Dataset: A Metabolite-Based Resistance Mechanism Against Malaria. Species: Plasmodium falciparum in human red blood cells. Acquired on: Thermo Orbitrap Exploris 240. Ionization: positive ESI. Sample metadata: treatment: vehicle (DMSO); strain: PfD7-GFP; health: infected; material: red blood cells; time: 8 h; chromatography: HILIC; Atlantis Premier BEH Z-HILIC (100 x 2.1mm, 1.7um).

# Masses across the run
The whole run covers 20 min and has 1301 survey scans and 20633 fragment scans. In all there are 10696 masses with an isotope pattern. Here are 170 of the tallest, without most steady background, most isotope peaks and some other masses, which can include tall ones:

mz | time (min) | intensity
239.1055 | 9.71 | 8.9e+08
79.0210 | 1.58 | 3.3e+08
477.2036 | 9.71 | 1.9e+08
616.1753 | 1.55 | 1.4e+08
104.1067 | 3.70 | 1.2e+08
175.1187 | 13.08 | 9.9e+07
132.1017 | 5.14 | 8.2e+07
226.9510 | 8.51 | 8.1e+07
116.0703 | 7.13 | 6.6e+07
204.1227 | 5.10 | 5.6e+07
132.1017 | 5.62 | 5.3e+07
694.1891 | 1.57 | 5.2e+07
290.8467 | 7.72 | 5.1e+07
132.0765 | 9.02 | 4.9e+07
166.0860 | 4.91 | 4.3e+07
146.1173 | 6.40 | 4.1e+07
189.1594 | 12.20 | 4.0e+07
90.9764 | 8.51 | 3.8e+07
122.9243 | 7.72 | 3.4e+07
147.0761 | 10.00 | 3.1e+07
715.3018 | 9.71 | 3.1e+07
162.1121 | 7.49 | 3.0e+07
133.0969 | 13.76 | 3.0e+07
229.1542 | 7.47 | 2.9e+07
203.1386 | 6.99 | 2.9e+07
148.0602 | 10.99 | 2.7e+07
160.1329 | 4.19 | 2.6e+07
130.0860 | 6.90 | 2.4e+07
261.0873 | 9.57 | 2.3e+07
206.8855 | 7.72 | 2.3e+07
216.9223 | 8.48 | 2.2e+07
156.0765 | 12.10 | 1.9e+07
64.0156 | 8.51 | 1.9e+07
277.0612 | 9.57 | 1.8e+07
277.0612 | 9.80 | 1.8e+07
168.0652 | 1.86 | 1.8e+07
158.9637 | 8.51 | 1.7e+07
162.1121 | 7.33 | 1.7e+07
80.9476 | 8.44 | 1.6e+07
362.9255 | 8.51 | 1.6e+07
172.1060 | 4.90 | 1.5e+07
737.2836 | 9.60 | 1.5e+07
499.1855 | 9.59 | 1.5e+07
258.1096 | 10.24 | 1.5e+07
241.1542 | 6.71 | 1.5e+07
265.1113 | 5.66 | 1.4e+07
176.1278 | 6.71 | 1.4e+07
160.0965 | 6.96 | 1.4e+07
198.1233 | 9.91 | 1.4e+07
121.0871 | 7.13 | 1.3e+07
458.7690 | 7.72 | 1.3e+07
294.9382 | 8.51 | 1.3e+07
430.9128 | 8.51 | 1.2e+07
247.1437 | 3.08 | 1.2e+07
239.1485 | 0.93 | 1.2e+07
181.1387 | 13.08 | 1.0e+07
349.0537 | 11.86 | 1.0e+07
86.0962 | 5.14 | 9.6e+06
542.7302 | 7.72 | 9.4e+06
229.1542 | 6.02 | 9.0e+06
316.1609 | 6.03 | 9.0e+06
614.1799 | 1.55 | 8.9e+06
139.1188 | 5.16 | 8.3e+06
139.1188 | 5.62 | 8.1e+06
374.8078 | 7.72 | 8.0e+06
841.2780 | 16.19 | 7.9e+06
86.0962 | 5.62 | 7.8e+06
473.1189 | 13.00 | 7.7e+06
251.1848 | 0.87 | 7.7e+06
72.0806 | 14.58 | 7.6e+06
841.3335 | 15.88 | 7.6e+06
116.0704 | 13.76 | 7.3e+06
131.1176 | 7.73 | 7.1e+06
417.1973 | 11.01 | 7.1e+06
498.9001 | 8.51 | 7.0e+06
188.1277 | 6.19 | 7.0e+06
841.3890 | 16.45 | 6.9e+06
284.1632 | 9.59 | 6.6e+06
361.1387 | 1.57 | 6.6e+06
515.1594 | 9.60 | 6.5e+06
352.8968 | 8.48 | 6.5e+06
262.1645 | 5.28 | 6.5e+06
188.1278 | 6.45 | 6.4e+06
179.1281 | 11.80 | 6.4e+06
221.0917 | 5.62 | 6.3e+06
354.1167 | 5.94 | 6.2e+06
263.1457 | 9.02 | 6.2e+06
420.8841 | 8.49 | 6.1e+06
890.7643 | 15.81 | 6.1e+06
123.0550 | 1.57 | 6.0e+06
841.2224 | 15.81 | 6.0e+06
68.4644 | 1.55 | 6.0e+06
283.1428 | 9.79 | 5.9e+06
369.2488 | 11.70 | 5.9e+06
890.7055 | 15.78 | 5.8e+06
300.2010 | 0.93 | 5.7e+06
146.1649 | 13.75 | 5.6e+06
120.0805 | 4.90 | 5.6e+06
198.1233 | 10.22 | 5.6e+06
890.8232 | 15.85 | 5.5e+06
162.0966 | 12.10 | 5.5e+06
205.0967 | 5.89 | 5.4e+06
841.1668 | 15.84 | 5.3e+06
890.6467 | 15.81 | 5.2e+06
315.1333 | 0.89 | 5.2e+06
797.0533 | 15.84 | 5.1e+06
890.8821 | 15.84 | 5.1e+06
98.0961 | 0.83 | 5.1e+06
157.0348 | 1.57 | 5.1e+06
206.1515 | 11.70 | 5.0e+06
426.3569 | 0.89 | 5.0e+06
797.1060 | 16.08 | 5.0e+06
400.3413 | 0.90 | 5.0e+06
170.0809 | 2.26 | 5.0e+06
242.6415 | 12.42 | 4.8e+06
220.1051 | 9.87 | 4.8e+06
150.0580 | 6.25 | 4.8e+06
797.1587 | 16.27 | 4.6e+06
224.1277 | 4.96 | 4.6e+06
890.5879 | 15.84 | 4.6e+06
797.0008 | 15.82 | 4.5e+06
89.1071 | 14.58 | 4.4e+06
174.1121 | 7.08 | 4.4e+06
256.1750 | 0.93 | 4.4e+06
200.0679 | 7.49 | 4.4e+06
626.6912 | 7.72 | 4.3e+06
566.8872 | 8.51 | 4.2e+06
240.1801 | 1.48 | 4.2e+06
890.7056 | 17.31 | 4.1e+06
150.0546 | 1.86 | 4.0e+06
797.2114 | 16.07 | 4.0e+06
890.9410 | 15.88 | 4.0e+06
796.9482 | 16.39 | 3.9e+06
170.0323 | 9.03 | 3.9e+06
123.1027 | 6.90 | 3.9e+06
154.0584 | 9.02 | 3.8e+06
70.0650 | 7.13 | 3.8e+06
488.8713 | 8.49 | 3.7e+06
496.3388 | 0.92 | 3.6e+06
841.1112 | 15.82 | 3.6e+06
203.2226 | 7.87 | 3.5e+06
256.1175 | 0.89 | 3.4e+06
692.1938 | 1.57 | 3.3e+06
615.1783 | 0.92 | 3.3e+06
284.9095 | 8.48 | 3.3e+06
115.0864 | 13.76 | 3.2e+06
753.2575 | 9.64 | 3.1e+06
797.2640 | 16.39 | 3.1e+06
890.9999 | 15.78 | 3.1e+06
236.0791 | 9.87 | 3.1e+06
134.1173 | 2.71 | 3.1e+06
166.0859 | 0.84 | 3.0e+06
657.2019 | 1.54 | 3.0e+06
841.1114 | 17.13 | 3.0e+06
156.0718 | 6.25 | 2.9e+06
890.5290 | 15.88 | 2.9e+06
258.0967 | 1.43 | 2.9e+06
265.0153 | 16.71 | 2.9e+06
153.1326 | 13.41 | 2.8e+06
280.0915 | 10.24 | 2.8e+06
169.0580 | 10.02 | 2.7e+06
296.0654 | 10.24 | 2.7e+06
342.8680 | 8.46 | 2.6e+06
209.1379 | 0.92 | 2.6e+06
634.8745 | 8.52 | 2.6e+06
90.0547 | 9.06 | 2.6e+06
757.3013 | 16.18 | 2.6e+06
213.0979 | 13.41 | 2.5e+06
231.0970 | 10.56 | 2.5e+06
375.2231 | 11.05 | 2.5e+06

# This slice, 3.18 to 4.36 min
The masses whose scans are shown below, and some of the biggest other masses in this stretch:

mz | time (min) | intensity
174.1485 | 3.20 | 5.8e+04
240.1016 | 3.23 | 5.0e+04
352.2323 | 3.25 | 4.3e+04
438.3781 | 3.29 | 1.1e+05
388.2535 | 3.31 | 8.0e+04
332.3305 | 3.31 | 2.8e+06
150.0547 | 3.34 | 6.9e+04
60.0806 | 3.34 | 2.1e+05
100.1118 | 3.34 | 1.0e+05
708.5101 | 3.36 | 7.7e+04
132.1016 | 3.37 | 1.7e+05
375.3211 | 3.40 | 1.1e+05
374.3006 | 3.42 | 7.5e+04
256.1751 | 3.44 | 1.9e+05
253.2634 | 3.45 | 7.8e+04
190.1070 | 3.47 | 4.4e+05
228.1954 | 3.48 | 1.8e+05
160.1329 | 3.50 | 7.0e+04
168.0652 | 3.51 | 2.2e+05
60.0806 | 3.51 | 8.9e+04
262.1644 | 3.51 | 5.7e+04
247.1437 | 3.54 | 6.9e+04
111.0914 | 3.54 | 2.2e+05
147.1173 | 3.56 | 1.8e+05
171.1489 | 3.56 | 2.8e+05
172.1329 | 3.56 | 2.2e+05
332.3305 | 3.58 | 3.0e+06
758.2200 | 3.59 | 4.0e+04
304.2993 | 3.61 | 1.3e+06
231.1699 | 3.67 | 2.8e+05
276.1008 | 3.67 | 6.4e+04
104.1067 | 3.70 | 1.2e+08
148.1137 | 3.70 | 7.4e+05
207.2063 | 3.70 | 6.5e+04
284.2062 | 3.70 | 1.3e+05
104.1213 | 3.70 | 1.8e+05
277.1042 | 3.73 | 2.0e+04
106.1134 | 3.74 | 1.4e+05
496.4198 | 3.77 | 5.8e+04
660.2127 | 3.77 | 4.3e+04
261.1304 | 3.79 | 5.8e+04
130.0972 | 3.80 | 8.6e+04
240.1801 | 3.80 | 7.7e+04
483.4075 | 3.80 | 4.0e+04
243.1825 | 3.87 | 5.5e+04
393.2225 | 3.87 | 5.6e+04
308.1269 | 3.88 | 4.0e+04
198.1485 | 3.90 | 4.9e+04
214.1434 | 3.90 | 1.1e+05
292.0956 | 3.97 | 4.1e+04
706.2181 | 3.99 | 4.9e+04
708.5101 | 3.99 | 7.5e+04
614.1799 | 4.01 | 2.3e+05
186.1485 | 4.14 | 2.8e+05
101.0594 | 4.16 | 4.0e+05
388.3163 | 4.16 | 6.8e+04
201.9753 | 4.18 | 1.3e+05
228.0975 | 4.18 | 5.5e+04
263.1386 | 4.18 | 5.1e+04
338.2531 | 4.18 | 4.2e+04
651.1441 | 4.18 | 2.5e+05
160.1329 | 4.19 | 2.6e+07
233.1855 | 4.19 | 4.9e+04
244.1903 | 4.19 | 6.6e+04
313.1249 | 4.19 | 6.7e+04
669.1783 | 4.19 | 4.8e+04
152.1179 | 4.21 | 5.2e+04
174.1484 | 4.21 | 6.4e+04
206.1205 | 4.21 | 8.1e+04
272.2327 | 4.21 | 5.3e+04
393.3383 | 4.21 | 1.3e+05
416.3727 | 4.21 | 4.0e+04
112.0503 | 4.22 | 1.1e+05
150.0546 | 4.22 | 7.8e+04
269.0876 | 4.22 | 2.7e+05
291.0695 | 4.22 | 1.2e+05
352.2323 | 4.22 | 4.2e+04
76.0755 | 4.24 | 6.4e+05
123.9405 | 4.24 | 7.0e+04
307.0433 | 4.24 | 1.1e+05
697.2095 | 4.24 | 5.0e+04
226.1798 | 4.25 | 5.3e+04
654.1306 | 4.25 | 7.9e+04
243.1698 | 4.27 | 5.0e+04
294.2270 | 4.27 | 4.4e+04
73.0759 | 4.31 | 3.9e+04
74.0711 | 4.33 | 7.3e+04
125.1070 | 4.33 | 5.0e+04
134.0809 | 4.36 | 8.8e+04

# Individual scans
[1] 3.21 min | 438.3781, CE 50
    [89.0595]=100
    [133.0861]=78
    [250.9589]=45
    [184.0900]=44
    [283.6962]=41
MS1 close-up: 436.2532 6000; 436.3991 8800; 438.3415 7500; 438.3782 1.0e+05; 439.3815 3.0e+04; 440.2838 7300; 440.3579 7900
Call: Best ion formula, uncertain: C23H52NO6+. A better scan would help confirm this. (p = 0.69).
Chance of each structure for C23H48O6 [M+NH4]+: 2-[2-[2-[2-(2-tridecoxyethoxy)ethoxy]ethoxy]ethoxy]ethanol, CCCCCCCCCCCCCOCCOCCOCCOCCOCCO 0.10 | something else 0.90

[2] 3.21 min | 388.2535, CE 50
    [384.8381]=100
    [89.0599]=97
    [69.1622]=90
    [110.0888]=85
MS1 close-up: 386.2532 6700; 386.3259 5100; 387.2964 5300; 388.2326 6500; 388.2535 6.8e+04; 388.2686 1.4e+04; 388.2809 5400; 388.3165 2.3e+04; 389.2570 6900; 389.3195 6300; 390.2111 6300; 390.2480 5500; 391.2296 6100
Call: Best ion formula, uncertain: C16H38NO9+. Much of the strong signal is not assigned to this ion.

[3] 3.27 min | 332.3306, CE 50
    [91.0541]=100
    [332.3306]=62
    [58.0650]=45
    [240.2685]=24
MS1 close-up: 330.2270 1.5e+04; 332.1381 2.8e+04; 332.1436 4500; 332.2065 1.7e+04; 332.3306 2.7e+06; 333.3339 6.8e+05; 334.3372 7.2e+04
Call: [M]+ of C23H42N: Benzyl-dimethyl-tetradecylammonium, CCCCCCCCCCCCCC[N+](C)(C)Cc1ccccc1, or an isomer much like it. (p = 0.97). Likely class: Benzene and substituted derivatives.
Annotated peaks: 332.3306 precursor | 240.2685 C16H34N+ (loss of C7H8) | 91.0541 C7H7+ | 58.0650 C3H8N+

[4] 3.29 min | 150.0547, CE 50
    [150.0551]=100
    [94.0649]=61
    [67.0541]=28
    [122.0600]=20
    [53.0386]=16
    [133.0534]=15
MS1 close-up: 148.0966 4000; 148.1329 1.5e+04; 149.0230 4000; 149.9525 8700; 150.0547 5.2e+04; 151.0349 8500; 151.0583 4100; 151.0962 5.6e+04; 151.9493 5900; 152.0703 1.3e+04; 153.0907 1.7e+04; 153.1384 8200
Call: The ion is C8H8NO2+. (p = 1.00).
Annotated peaks: 150.0551 precursor | 122.0600 C7H8NO+ (loss of CO) | 94.0649 C6H8N+ (loss of C2O2) | 67.0541 C5H7+ (loss of C3HNO2) | 53.0386 C4H5+ (loss of C4H3NO2)

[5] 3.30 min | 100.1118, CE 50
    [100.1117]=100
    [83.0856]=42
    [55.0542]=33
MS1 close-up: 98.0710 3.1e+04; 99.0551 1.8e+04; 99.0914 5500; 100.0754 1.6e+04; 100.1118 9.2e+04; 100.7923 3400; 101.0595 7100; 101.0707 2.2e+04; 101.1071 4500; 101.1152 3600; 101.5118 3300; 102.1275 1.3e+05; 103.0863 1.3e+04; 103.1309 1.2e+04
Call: The ion is C6H14N+. (p = 1.00).
Annotated peaks: 100.1117 precursor | 83.0856 C6H11+ (loss of NH3) | 55.0542 C4H7+ (loss of C2H7N)

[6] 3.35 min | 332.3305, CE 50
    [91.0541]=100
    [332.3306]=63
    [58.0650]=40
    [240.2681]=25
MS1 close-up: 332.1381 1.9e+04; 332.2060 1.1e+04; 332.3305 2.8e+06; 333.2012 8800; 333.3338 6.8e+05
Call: [M]+ of C23H42N: Benzyl-dimethyl-tetradecylammonium, CCCCCCCCCCCCCC[N+](C)(C)Cc1ccccc1, or an isomer much like it. (p = 0.97). Likely class: Benzene and substituted derivatives.
Annotated peaks: 332.3306 precursor | 240.2681 C16H34N+ (loss of C7H8) | 91.0541 C7H7+ | 58.0650 C3H8N+

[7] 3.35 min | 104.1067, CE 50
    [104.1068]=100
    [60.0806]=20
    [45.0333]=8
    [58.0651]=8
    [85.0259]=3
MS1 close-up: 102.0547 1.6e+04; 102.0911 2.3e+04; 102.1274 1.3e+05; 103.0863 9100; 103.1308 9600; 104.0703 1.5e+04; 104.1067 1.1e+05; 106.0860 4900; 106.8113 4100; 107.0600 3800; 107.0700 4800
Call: The ion is C5H14NO+. (p = 1.00). Likely class: Organonitrogen compounds.
Annotated peaks: 104.1068 precursor | 60.0806 C3H10N+ (loss of C2H4O) | 58.0651 C3H8N+ (loss of C2H6O) | 45.0333 C2H5O+ (loss of C3H9N)

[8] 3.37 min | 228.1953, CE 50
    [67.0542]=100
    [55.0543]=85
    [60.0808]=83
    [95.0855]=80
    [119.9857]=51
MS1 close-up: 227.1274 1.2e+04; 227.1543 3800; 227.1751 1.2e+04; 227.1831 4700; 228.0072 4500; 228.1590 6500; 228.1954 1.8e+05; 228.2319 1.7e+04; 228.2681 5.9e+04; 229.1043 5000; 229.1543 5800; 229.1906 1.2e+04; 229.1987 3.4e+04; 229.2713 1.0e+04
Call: The ion is C13H26NO2+. (p = 0.99).
Annotated peaks: 95.0855 C7H11+ (loss of C6H15NO2) | 67.0542 C5H7+ (loss of C8H19NO2) | 60.0808 C3H10N+ (loss of C10H16O2) | 55.0543 C4H7+ (loss of C9H19NO2)

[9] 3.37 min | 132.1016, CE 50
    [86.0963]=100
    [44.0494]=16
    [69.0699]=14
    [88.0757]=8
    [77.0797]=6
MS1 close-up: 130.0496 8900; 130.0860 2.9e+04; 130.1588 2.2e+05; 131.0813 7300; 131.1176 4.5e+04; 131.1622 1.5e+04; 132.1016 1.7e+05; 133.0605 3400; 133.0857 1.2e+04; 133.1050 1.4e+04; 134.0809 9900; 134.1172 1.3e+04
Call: C6H14NO2+; most likely C6H13NO2 as [M+H]+. No structure assigned. (p = 0.84). Likely class: Carboxylic acids and derivatives.
Annotated peaks: 88.0757 C4H10NO+ (loss of C2H4O) | 86.0963 C5H12N+ (loss of CH2O2) | 69.0699 C5H9+ (loss of CH5NO2) | 44.0494 C2H6N+ (loss of C4H8O2)

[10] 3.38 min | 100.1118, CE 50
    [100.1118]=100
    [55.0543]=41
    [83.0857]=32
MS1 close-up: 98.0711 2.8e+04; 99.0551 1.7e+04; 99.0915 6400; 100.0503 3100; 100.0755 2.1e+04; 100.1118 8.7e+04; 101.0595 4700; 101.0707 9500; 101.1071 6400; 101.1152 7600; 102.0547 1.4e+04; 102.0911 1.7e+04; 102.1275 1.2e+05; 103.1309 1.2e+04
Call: The ion is C6H14N+. (p = 1.00).
Annotated peaks: 100.1118 precursor | 83.0857 C6H11+ (loss of NH3) | 55.0543 C4H7+ (loss of C2H7N)

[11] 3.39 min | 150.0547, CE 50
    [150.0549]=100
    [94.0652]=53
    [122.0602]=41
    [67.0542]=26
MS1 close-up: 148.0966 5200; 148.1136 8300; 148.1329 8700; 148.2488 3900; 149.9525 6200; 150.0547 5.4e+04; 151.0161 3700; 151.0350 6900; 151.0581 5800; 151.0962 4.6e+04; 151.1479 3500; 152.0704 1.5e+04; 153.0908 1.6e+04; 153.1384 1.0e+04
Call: The ion is C8H8NO2+. (p = 1.00).
Annotated peaks: 150.0549 precursor | 122.0602 C7H8NO+ (loss of CO) | 94.0652 C6H8N+ (loss of C2O2) | 67.0542 C5H7+ (loss of C3HNO2)
Chance of each structure for C8H9NO3 [M+H-H2O]+: Pyridoxal, Cc1ncc(CO)c(C=O)c1O 0.33 | something else 0.67

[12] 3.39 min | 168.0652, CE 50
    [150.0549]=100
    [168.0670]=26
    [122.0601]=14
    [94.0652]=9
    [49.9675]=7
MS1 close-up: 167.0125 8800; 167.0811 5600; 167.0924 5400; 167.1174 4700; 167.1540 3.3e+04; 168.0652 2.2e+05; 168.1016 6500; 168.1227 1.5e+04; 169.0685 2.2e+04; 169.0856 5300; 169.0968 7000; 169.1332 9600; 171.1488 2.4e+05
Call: C8H10NO3+; most likely C8H9NO3 as [M+H]+. No structure assigned. (p = 1.00). Likely class: Pyridines and derivatives.
Annotated peaks: 168.0670 precursor | 150.0549 C8H8NO2+ (loss of H2O) | 122.0601 C7H8NO+ (loss of CH2O2) | 94.0652 C6H8N+ (loss of C2H2O3)
Chance of each structure for C8H9NO3 [M+H]+: Pyridoxal, Cc1ncc(CO)c(C=O)c1O 0.15 | something else 0.85

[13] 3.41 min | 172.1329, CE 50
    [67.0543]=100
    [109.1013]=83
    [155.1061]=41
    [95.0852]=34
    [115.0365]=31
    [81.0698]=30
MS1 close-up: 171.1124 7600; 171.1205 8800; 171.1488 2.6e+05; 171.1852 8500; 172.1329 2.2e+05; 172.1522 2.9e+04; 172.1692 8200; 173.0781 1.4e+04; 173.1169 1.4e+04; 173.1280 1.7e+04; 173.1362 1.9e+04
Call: The ion is C9H18NO2+. (p = 1.00).
Annotated peaks: 155.1061 C9H15O2+ (loss of NH3) | 109.1013 C8H13+ (loss of CH5NO2) | 95.0852 C7H11+ (loss of C2H7NO2) | 81.0698 C6H9+ (loss of C3H9NO2) | 67.0543 C5H7+ (loss of C4H11NO2)

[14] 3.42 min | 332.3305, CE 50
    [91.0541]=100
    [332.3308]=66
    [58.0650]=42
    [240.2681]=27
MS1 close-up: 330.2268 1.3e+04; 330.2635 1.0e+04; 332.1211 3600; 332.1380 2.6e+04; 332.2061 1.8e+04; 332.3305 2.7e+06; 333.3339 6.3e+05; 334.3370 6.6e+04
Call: [M]+ of C23H42N: Benzyl-dimethyl-tetradecylammonium, CCCCCCCCCCCCCC[N+](C)(C)Cc1ccccc1, or an isomer much like it. (p = 0.97). Likely class: Benzene and substituted derivatives.
Annotated peaks: 332.3308 precursor | 240.2681 C16H34N+ (loss of C7H8) | 91.0541 C7H7+ | 58.0650 C3H8N+

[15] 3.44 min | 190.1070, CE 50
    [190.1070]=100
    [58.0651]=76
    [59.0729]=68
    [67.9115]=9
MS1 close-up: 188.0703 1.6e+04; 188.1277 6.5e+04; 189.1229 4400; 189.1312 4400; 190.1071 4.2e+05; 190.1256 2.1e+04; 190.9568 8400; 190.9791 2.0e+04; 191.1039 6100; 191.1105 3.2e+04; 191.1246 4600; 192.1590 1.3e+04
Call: The ion is C8H16NO4+. (p = 0.99).
Annotated peaks: 190.1070 precursor | 58.0651 C3H8N+ (loss of C5H8O4)

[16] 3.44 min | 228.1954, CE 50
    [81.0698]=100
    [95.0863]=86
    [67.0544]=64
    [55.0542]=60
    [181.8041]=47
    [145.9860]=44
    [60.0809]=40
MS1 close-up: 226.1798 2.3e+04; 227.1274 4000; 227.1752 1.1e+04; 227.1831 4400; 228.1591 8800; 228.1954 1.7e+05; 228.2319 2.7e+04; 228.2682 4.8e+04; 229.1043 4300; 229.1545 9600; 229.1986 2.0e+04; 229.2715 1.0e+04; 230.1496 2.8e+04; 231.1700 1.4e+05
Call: The ion is C13H26NO2+. (p = 1.00).
Annotated peaks: 95.0863 C7H11+ (loss of C6H15NO2) | 81.0698 C6H9+ (loss of C7H17NO2) | 67.0544 C5H7+ (loss of C8H19NO2) | 60.0809 C3H10N+ (loss of C10H16O2) | 55.0542 C4H7+ (loss of C9H19NO2)

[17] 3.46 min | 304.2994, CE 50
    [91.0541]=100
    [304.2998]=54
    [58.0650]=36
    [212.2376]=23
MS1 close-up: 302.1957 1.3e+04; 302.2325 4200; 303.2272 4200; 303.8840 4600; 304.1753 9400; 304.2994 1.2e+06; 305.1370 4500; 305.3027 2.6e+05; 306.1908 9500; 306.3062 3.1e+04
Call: [M]+ of C21H38N: Benzododecinium, CCCCCCCCCCCC[N+](C)(C)Cc1ccccc1, or an isomer much like it. (p = 0.97). Likely class: Benzene and substituted derivatives.
Annotated peaks: 304.2998 precursor | 212.2376 C14H30N+ (loss of C7H8) | 91.0541 C7H7+ | 58.0650 C3H8N+

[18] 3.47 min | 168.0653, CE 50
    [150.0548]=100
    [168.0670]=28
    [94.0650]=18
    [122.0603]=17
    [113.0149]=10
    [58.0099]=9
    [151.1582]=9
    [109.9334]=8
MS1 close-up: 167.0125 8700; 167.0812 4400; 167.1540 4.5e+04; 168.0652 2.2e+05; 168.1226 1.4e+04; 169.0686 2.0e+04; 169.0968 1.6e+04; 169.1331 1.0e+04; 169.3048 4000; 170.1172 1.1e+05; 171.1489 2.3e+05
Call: C8H10NO3+; most likely C8H9NO3 as [M+H]+. No structure assigned. (p = 0.97). Likely class: Pyridines and derivatives.
Annotated peaks: 168.0670 precursor | 150.0548 C8H8NO2+ (loss of H2O) | 122.0603 C7H8NO+ (loss of CH2O2) | 94.0650 C6H8N+ (loss of C2H2O3)
Chance of each structure for C8H9NO3 [M+H]+: Pyridoxal, Cc1ncc(CO)c(C=O)c1O 0.15 | something else 0.85

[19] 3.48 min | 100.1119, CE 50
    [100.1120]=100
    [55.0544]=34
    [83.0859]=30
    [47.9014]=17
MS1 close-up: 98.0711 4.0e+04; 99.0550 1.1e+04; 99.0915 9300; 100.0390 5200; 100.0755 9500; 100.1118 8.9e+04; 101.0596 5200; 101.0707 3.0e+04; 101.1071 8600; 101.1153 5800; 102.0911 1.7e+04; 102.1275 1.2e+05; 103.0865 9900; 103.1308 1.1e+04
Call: The ion is C6H14N+. (p = 1.00).
Annotated peaks: 100.1120 precursor | 83.0859 C6H11+ (loss of NH3) | 55.0544 C4H7+ (loss of C2H7N)

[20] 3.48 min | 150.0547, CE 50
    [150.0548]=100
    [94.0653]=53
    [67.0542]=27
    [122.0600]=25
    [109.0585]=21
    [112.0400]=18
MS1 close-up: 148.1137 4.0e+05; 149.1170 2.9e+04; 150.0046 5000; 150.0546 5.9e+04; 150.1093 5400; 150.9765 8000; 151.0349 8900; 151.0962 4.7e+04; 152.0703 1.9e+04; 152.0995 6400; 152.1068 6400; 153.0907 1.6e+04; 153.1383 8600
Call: C8H8NO2+; most likely C8H7NO2 as [M+H]+. No structure assigned. (p = 0.90).
Annotated peaks: 150.0548 precursor | 122.0600 C7H8NO+ (loss of CO) | 112.0400 C5H6NO2+ (loss of C3H2) | 94.0653 C6H8N+ (loss of C2O2) | 67.0542 C5H7+ (loss of C3HNO2)
Chance of each structure for C8H9NO3 [M+H-H2O]+: Pyridoxal, Cc1ncc(CO)c(C=O)c1O 0.14 | something else 0.86

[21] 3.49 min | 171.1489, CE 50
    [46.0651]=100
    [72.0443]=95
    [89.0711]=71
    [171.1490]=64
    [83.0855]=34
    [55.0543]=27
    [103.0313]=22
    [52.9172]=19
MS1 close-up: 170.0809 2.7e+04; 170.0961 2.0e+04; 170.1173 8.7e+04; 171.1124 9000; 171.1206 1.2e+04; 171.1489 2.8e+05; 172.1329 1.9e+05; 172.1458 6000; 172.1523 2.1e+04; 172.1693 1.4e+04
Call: 3-Cyclohexyl-1,1-dimethylurea, CN(C)C(=O)NC1CCCCC1; C9H18N2O, [M+H]+. No standard was run. (p = 0.92). Likely class: Organic carbonic acids and derivatives.
Annotated peaks: 171.1490 precursor | 89.0711 C3H9N2O+ (loss of C6H10) | 83.0855 C6H11+ (loss of C3H8N2O) | 72.0443 C3H6NO+ (loss of C6H13N) | 55.0543 C4H7+ (loss of C5H12N2O) | 46.0651 C2H8N+ (loss of C7H11NO)
Chance of each structure for C9H18N2O [M+H]+: 3-Cyclohexyl-1,1-dimethylurea, CN(C)C(=O)NC1CCCCC1 0.92 | something else 0.08

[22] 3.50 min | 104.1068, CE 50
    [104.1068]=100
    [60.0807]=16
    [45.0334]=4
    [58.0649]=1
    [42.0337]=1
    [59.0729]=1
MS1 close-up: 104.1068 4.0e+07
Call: Choline, C[N+](C)(C)CCO; C5H14NO, [M]+. No standard was run. (p = 0.94). Likely class: Organonitrogen compounds.
Annotated peaks: 104.1068 precursor | 60.0807 C3H10N+ protonated trimethylamine | 58.0649 C3H8N+ dimethyliminium | 45.0334 C2H5O+ (loss of C3H9N) | 42.0337 C2H4N+
Chance of each structure for C5H14NO [M]+: Choline, C[N+](C)(C)CCO 0.94 | something else 0.06

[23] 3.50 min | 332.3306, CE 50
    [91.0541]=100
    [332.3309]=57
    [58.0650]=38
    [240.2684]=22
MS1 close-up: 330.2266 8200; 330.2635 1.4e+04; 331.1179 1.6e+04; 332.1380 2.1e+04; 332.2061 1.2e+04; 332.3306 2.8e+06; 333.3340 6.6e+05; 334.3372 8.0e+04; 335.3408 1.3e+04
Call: [M]+ of C23H42N: Benzyl-dimethyl-tetradecylammonium, CCCCCCCCCCCCCC[N+](C)(C)Cc1ccccc1, or an isomer much like it. (p = 0.97). Likely class: Benzene and substituted derivatives.
Annotated peaks: 332.3309 precursor | 240.2684 C16H34N+ (loss of C7H8) | 91.0541 C7H7+ | 58.0650 C3H8N+

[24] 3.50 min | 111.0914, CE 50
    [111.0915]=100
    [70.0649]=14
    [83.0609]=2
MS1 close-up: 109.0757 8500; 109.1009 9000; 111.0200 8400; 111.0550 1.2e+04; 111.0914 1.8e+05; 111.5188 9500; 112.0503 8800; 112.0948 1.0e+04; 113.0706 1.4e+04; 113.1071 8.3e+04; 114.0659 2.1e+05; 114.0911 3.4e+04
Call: The ion is C6H11N2+. (p = 1.00).
Annotated peaks: 111.0915 precursor | 83.0609 C4H7N2+ (loss of C2H4) | 70.0649 C4H8N+ (loss of C2H3N)

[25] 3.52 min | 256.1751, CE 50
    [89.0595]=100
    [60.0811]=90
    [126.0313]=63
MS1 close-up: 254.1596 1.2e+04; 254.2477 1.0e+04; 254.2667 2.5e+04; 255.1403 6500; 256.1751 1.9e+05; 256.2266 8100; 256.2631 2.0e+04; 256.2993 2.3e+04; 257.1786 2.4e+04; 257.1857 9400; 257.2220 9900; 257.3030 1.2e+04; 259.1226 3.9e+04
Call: The ion is C10H26NO6+. This ion alone may not settle the call. (p = 0.96).
Annotated peaks: 89.0595 C4H9O2+

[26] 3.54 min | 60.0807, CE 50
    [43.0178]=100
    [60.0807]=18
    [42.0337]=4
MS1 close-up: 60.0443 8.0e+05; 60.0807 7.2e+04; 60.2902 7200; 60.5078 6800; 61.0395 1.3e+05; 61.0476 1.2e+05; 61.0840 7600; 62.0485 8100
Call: Best ion formula, uncertain: C3H10N+. The spectrum may be mixed.

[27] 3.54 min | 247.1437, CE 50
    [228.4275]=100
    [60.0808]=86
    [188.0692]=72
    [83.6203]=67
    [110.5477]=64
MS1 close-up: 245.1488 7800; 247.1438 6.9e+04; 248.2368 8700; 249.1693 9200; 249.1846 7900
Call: Best ion formula, uncertain: C14H19N2O2+. Much of the strong signal is not assigned to this ion.

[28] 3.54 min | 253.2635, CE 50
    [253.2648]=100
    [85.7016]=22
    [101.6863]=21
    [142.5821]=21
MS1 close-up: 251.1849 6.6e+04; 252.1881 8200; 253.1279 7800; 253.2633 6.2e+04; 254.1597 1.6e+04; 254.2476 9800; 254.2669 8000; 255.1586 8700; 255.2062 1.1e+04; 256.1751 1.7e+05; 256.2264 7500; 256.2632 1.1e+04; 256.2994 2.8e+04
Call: Best ion formula, uncertain: C16H33N2+. A better scan would help confirm this.

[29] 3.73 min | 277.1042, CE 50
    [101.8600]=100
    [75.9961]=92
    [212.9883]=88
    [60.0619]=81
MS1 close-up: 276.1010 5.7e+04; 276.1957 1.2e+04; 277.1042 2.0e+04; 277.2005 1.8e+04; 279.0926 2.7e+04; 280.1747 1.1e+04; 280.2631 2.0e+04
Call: Best ion formula, uncertain: C10H22KO6+. This ion alone may not settle the call. Much of the strong signal is not assigned to this ion.

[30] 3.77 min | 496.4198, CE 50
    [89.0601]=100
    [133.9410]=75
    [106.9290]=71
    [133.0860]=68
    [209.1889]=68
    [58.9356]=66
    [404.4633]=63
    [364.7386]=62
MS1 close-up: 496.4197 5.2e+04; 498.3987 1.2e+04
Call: Best ion formula, uncertain: C26H58NO7+. Much of the strong signal is not assigned to this ion.

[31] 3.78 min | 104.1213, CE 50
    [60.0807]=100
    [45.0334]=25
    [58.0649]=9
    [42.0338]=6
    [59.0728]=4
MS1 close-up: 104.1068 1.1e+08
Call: No formula scored well. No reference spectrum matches. The spectrum may be mixed.

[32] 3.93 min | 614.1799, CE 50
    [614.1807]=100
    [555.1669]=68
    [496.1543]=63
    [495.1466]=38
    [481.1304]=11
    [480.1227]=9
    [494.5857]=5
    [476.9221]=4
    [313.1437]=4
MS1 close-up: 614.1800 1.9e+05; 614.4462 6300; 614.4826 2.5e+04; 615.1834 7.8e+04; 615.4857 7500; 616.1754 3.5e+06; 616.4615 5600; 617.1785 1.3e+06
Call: Formula candidates: C37H28NO8+ 0.52. Top candidate: [M+H]+ of C37H27NO8. If C37H28NO8+: peaks explained: 496.1543 C33H22NO4+, 480.1227 C32H18NO4+. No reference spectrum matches.

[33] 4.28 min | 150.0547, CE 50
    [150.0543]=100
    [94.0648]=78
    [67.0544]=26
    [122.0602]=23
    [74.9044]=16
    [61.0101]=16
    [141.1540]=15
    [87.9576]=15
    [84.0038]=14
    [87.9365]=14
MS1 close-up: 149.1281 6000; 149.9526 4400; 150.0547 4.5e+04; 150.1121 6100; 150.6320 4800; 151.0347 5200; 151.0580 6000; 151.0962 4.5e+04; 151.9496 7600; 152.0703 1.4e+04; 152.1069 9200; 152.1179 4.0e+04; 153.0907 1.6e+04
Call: The ion is C8H8NO2+. A better scan would help confirm this. (p = 0.98).
Annotated peaks: 150.0543 precursor | 122.0602 C7H8NO+ (loss of CO) | 94.0648 C6H8N+ (loss of C2O2) | 67.0544 C5H7+ (loss of C3HNO2)
Chance of each structure for C8H9NO3 [M+H-H2O]+: Pyridoxal, Cc1ncc(CO)c(C=O)c1O 0.27 | something else 0.73

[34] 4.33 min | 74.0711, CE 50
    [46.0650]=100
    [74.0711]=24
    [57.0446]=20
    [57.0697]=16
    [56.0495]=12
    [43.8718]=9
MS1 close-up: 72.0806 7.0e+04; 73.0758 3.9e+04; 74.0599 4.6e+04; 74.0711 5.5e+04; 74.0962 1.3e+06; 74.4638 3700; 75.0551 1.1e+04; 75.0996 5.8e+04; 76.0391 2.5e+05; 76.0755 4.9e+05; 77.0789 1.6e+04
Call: C2H8N3+; most likely C2H7N3 as [M+H]+. No structure assigned. The spectrum may be mixed.

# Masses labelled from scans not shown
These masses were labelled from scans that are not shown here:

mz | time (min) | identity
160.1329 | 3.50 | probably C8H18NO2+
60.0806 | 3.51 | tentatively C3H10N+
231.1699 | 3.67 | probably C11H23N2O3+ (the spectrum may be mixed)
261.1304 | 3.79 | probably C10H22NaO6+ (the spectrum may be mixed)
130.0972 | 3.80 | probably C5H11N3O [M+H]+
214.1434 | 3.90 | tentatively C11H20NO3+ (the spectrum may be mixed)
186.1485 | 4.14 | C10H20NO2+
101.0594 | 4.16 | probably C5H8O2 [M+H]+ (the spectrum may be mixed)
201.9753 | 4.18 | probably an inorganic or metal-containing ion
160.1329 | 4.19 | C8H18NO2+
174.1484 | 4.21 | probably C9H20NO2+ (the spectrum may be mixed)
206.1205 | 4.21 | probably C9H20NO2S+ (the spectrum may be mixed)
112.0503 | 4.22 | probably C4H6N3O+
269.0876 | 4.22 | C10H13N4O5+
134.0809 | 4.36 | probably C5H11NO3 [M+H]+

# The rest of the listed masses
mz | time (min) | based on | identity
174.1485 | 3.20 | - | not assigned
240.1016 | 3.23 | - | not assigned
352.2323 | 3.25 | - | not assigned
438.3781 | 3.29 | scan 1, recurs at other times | tentatively C23H52NO6+ (perhaps background, or a peak's tail)
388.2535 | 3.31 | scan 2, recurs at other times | tentatively C16H38NO9+ (the spectrum may be mixed) (perhaps background, or a peak's tail)
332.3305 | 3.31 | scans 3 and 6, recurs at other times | Benzyl-dimethyl-tetradecylammonium or an isomer, C23H42N [M]+, usually a lab contaminant (perhaps background, or a peak's tail)
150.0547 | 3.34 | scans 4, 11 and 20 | probably C8H7NO2 [M+H]+
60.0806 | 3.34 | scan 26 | tentatively C3H10N+ (the spectrum may be mixed)
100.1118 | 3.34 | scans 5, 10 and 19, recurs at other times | C6H14N+ (perhaps background, or a peak's tail)
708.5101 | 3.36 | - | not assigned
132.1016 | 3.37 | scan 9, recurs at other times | probably C6H13NO2 [M+H]+ (perhaps background, or a peak's tail)
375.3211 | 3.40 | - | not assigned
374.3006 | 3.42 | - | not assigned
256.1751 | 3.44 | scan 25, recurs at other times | probably C10H26NO6+ (perhaps background, or a peak's tail)
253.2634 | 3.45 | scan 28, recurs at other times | tentatively C16H33N2+ (perhaps background, or a peak's tail)
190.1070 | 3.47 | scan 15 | C8H16NO4+
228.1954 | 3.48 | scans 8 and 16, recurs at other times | C13H26NO2+ (perhaps background, or a peak's tail)
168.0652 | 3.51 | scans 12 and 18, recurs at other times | probably C8H9NO3 [M+H]+ (perhaps background, or a peak's tail)
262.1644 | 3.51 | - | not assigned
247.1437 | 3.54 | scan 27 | tentatively C14H19N2O2+ (the spectrum may be mixed)
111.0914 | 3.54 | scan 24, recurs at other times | C6H11N2+ (perhaps background, or a peak's tail)
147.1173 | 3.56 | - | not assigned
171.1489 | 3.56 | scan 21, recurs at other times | 3-Cyclohexyl-1,1-dimethylurea, C9H18N2O [M+H]+ (perhaps background, or a peak's tail)
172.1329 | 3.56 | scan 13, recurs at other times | C9H18NO2+ (perhaps background, or a peak's tail)
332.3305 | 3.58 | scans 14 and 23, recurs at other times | Benzyl-dimethyl-tetradecylammonium or an isomer, C23H42N [M]+, usually a lab contaminant (perhaps background, or a peak's tail)
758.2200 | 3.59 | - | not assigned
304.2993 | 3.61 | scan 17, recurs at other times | Benzododecinium or an isomer, C21H38N [M]+, usually a lab contaminant (perhaps background, or a peak's tail)
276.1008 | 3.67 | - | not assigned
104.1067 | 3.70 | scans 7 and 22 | Choline, C5H14NO [M]+
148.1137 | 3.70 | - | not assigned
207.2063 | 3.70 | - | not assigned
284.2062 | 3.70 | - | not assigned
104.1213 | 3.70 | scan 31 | not assigned
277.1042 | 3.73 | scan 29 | tentatively C10H22KO6+ (the spectrum may be mixed)
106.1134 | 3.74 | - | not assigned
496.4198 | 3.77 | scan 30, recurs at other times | tentatively C26H58NO7+ (the spectrum may be mixed) (perhaps background, or a peak's tail)
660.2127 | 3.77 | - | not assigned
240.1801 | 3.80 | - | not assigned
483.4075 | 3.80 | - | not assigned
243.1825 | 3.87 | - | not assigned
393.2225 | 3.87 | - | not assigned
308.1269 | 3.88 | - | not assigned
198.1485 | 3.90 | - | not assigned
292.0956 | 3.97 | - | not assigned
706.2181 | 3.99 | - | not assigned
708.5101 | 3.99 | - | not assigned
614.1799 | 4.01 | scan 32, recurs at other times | not assigned (perhaps background, or a peak's tail)
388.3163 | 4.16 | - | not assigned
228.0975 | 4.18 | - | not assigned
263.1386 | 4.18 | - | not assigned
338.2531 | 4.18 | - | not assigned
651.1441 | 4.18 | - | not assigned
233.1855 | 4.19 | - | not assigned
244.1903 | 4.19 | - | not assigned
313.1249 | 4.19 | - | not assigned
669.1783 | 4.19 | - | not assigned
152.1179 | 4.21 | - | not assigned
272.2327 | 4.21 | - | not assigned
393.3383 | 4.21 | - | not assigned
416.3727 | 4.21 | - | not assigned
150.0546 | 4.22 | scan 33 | probably C8H8NO2+
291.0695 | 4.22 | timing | probably [M+Na]+ of the molecule that gives 269.0876 (C10H12N4O5)
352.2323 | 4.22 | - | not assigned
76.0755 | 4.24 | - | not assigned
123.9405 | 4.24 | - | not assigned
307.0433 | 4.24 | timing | probably [M+K]+ of the molecule that gives 269.0876 (C10H12N4O5)
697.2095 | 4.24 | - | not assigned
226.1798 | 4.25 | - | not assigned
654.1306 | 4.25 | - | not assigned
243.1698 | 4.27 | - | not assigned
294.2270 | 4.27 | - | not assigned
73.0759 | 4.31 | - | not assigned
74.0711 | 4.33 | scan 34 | probably C2H7N3 [M+H]+ (the spectrum may be mixed)
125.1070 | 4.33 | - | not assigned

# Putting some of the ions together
- At 4.22 min, 3 masses probably come from one molecule, C10H12N4O5: 269.0876 [M+H]+, 291.0695 [M+Na]+ and 307.0433 [M+K]+.